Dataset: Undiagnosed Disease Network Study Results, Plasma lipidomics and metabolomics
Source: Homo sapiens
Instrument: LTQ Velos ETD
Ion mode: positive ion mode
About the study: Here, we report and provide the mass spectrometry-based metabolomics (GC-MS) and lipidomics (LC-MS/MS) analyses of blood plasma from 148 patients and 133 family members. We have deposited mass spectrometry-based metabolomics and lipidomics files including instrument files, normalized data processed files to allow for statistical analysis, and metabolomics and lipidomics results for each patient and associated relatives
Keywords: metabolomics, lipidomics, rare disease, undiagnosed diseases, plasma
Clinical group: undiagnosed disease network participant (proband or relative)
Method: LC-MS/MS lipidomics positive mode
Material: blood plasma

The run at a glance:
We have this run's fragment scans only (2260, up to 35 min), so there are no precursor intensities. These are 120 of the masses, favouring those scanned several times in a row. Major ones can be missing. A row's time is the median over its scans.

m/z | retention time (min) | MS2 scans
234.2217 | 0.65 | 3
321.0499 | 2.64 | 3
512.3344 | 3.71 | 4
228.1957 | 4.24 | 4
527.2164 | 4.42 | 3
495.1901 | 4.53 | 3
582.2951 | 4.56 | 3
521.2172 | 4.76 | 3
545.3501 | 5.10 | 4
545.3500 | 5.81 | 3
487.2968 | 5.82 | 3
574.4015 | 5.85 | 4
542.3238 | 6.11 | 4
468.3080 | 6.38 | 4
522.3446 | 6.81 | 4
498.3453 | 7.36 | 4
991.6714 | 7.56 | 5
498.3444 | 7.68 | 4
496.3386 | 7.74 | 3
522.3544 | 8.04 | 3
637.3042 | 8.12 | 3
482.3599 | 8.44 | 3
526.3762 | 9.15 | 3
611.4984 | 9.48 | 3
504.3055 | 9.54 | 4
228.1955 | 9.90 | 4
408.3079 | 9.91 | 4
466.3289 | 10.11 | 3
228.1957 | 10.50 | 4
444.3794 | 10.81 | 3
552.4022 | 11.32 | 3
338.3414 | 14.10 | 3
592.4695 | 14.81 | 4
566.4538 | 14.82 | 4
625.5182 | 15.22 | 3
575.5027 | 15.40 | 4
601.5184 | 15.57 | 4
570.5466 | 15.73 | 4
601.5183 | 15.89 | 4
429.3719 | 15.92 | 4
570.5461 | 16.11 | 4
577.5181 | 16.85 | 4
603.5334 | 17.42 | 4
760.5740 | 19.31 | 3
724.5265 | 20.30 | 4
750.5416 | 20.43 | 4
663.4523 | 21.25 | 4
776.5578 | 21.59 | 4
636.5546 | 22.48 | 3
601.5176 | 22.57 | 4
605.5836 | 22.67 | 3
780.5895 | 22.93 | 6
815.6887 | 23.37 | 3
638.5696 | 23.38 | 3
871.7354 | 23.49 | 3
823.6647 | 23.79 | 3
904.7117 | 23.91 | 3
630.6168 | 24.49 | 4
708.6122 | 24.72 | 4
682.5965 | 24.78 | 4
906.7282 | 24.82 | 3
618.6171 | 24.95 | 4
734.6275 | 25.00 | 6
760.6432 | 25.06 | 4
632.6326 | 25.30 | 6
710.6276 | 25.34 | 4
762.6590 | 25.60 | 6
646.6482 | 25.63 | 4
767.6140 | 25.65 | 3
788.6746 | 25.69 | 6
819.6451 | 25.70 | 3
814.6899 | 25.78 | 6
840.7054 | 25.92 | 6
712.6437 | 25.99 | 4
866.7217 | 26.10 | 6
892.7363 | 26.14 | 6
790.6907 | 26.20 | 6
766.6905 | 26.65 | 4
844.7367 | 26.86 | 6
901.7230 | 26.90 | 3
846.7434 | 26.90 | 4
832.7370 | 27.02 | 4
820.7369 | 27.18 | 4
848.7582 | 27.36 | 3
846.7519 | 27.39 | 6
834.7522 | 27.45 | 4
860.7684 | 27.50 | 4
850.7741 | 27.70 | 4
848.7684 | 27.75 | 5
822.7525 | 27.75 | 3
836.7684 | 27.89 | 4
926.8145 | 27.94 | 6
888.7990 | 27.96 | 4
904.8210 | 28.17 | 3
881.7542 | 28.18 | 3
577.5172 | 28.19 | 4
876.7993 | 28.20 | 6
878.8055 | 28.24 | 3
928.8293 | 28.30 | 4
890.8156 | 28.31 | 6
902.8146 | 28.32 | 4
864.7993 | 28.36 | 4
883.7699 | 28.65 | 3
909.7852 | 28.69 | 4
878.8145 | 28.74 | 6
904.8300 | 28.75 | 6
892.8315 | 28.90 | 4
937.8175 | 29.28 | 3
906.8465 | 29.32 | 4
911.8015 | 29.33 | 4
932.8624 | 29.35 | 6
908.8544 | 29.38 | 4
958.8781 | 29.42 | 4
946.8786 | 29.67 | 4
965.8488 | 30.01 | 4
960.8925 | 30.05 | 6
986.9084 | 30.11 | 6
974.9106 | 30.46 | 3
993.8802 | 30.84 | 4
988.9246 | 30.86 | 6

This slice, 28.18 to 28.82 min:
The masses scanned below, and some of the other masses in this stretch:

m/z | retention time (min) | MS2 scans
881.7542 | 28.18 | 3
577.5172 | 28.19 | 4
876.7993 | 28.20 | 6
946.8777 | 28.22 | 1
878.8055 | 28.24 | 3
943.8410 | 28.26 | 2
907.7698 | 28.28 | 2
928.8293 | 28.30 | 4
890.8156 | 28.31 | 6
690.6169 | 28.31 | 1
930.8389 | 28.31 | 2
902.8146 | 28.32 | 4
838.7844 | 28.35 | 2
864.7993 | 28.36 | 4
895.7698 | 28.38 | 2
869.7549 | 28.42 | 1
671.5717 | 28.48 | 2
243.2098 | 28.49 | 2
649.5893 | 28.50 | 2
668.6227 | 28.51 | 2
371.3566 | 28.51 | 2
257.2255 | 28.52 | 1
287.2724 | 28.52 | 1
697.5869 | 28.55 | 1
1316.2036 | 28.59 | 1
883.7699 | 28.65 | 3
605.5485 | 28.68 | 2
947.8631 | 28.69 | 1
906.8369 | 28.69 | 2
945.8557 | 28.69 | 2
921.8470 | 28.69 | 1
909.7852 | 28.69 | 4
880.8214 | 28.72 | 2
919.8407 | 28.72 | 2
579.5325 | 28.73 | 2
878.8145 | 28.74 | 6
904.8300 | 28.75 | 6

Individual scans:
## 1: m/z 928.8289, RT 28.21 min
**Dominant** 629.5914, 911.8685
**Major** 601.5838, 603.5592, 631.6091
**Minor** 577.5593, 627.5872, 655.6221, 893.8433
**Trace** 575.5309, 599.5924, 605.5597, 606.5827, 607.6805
The ion is C59H110NO6+. A better scan would help confirm this.

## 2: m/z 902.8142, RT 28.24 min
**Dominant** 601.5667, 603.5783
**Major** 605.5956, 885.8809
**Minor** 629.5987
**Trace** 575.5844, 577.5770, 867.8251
Best ion formula, uncertain: C57H108NO6+.

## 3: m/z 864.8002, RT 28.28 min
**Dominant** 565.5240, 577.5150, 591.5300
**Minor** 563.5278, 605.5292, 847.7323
Best ion formula, uncertain: C54H106NO6+. A better scan would help confirm this.

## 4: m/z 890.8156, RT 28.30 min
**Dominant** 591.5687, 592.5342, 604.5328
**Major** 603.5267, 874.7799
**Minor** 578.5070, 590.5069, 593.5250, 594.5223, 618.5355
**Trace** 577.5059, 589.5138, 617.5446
The ion is C56H108NO6+.

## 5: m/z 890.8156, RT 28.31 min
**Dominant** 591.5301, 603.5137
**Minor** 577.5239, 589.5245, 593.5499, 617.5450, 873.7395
The ion is C56H108NO6+.

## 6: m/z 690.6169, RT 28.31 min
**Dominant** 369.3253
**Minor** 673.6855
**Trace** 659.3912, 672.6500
Best ion formula, uncertain: C47H80NO2+. A better scan would help confirm this. Some main peaks are unassigned, so the spectrum may be mixed.

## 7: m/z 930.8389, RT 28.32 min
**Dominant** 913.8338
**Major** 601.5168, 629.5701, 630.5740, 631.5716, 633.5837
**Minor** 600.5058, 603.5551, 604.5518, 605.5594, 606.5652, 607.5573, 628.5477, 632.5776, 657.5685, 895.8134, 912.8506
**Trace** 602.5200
The ion is C59H110NO6+. What was isolated is the M+2 isotope of that ion.

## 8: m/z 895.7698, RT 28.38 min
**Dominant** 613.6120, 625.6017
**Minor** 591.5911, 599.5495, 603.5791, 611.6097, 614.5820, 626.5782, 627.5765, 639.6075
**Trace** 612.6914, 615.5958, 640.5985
Ion C56H104NaO6+, likely [M+Na]+ of C56H104O6; structure open. Likely class: Glycerolipids. A better scan would help confirm this.
Peak assignments:
  613.6120 C39H81O4+

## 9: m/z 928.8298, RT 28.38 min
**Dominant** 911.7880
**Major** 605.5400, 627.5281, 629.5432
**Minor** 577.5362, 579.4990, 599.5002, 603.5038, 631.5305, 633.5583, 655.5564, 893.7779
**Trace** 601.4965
The ion is C59H110NO6+.

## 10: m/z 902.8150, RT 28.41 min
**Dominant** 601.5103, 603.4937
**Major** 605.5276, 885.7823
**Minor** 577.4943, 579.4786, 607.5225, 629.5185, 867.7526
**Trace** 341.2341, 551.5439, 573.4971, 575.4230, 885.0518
The ion is C57H108NO6+.

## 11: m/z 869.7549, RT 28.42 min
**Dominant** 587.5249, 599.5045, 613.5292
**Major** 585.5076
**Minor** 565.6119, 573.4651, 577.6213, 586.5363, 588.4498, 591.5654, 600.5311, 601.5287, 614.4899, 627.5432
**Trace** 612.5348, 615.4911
The ion is C54H102NaO6+. A better scan would help confirm this.

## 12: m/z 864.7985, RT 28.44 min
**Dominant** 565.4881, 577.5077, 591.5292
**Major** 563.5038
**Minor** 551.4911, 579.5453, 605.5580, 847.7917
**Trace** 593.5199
Best ion formula, uncertain: C54H106NO6+. A better scan would help confirm this.

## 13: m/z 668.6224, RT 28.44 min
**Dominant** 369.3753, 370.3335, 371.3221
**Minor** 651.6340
Best ion formula, uncertain: C45H80NO2+. What was isolated is the M+2 isotope of that ion.

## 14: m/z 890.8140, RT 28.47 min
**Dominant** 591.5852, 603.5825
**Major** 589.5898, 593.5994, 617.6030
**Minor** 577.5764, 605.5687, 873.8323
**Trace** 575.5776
Comes out with scan 8, and the two masses fit one molecule, C56H104O6, as [M+Na]+ there and [M+NH4]+ here. That would make the ion C56H108NO6+.

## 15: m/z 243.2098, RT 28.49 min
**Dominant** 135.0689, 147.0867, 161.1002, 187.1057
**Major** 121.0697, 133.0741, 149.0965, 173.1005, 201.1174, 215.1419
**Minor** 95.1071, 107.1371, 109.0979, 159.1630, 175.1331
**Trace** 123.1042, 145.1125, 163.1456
The ion is C18H27+. A better scan would help confirm this. Some main peaks are unassigned, so the spectrum may be mixed.

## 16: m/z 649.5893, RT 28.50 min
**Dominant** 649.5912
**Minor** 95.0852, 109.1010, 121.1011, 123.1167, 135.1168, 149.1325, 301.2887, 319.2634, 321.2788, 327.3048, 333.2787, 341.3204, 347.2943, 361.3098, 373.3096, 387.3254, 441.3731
Tentatively the lipid CE 18:2 (C45H76O2, [M+H]+).
Peak assignments:
  649.5912 C45H77O2+ precursor
  441.3731 C30H49O2+
  387.3254 C26H43O2+
  373.3096 C25H41O2+
  361.3098 C24H41O2+
  347.2943 C23H39O2+
  341.3204 C25H41+
  333.2787 C22H37O2+
  327.3048 C24H39+
  321.2788 C21H37O2+
  319.2634 C21H35O2+
  301.2887 C22H37+
  149.1325 C11H17+
  135.1168 C10H15+
  123.1167 C9H15+
  121.1011 C9H13+
  109.1010 C8H13+
  95.0852 C7H11+

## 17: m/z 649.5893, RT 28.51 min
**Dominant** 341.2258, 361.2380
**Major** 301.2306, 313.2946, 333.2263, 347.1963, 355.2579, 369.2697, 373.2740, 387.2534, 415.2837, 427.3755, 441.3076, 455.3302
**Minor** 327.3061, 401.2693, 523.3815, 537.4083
Best ion formula, uncertain: C45H77O2+. A better scan would help confirm this. Some main peaks are unassigned, so the spectrum may be mixed.

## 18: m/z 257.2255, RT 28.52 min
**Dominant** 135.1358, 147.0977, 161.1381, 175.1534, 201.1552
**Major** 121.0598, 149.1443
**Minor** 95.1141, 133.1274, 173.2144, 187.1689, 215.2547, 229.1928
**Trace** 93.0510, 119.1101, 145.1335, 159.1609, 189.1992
The ion is C19H29+. A better scan would help confirm this. Some main peaks are unassigned, so the spectrum may be mixed.

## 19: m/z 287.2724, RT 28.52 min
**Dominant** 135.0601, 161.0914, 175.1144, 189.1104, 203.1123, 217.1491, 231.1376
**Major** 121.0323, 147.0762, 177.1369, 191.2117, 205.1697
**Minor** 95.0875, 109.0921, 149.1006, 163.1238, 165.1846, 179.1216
The ion is C21H35+. A better scan would help confirm this. Some main peaks are unassigned, so the spectrum may be mixed.

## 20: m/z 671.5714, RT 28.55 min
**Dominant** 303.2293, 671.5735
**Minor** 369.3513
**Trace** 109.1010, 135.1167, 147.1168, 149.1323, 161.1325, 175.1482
Comes out with scan 16, and the two masses fit one molecule, C45H76O2, as [M+H]+ there and [M+Na]+ here. Lipid CE 18:2 (C45H76O2, [M+Na]+), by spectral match. Double-bond position and branching are not determined.
Peak assignments:
  671.5735 C45H76NaO2+ precursor
  369.3513 C27H45+
  303.2293 C18H32NaO2+
  161.1325 C12H17+

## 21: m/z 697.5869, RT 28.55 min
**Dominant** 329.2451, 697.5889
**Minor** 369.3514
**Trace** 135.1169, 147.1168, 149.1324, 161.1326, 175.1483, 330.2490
Ion C47H78NaO2+, likely [M+Na]+ of C47H78O2; structure open. Likely class: Steroids and steroid derivatives.
Peak assignments:
  697.5889 C47H78NaO2+ precursor
  369.3514 C27H45+
  329.2451 C20H34NaO2+

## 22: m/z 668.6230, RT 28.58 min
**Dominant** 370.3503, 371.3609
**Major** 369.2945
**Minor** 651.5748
Best ion formula, uncertain: C45H80NO2+. What was isolated is the M+2 isotope of that ion.

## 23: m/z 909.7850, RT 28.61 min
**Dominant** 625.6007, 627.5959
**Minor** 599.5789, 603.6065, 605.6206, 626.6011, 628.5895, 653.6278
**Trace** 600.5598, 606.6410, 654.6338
The ion is C57H106NaO6+. A better scan would help confirm this.

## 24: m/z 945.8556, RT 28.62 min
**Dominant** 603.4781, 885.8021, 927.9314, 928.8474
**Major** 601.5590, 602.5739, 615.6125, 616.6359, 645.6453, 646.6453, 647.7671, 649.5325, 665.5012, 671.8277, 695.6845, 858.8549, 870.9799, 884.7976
Best ion formula, uncertain: C59H113N2O6+. Another ion of the same compound would help confirm this.

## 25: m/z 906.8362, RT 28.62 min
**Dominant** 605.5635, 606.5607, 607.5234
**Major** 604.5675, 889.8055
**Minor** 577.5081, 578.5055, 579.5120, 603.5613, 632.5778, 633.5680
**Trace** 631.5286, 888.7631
Best ion formula, uncertain: C57H110NO6+. What was isolated is the M+2 isotope of that ion.

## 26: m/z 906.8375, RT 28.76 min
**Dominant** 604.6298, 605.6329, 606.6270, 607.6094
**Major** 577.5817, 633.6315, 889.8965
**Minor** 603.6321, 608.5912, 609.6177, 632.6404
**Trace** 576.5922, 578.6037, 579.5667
Best ion formula, uncertain: C57H110NO6+. What was isolated is the M+2 isotope of that ion.

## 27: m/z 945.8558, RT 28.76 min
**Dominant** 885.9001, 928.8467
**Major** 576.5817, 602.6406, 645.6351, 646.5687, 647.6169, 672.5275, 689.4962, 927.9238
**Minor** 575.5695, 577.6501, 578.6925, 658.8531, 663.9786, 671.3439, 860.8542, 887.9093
Best ion formula, uncertain: C59H113N2O6+. Another ion of the same compound would help confirm this.

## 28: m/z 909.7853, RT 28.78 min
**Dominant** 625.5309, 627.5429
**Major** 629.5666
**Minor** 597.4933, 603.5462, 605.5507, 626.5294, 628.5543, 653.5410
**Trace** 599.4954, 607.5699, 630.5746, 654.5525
The ion is C57H106NaO6+. A better scan would help confirm this.

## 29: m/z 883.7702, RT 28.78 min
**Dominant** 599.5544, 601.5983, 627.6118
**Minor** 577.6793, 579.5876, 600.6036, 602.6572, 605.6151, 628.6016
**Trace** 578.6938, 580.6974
The ion is C55H104NaO6+. A better scan would help confirm this.

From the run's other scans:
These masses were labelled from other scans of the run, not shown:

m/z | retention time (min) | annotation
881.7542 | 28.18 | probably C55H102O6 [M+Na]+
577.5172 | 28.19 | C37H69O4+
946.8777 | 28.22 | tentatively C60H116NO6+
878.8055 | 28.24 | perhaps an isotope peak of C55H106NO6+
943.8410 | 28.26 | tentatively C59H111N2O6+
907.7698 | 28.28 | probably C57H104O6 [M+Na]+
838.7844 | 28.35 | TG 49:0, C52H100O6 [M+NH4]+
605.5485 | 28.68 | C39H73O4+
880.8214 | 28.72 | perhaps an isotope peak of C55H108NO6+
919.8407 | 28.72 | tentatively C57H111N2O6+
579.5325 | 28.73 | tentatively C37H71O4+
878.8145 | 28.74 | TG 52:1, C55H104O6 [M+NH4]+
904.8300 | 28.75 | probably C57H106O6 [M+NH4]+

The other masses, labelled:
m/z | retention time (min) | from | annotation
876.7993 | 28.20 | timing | probably [M+NH4]+ of the molecule that gives 881.7542 (C55H102O6)
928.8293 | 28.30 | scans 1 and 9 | probably C59H110NO6+
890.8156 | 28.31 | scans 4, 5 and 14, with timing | probably [M+NH4]+ of the molecule that gives 895.7698 (C56H104O6)
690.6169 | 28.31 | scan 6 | tentatively C47H80NO2+ (the spectrum may be mixed)
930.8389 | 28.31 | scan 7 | perhaps an isotope peak of C59H110NO6+
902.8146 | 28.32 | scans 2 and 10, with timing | probably [M+NH4]+ of the molecule that gives 907.7698 (C57H104O6)
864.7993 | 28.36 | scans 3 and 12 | tentatively C54H106NO6+
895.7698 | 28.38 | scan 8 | probably C56H104O6 [M+Na]+
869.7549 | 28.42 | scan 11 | probably C54H102NaO6+
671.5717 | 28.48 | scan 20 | putatively CE 18:2, C45H76O2 [M+Na]+
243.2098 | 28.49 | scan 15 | probably C18H27+ (the spectrum may be mixed)
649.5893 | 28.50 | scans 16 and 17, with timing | probably [M+H]+ of the molecule that gives 671.5717 (putatively CE 18:2)
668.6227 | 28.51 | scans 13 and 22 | perhaps an isotope peak of C45H80NO2+
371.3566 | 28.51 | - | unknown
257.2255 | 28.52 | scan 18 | probably C19H29+ (the spectrum may be mixed)
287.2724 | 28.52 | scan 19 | probably C21H35+ (the spectrum may be mixed)
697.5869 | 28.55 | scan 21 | probably C47H78O2 [M+Na]+
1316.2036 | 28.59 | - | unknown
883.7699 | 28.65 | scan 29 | probably C55H104NaO6+
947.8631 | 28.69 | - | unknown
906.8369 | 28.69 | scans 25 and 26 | perhaps an isotope peak of C57H110NO6+
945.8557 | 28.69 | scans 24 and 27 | tentatively C59H113N2O6+
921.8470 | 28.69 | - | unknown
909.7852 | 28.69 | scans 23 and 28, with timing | probably [M+Na]+ of the molecule that gives 904.8300 (C57H106O6)

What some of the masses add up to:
- At 28.18 min, 2 masses probably come from one molecule, C55H102O6: 881.7542 [M+Na]+ and 876.7993 [M+NH4]+.
- At 28.28 min, 2 masses probably come from one molecule, C57H104O6: 907.7698 [M+Na]+ and 902.8146 [M+NH4]+.
- At 28.38 min, 2 masses probably come from one molecule, C56H104O6: 895.7698 [M+Na]+ and 890.8156 [M+NH4]+.
- At 28.48 min, 2 masses probably come from one molecule, putatively CE 18:2 (C45H76O2): 671.5717 [M+Na]+ and 649.5893 [M+H]+.
- At 28.75 min, 2 masses probably come from one molecule, C57H106O6: 904.8300 [M+NH4]+ and 909.7852 [M+Na]+.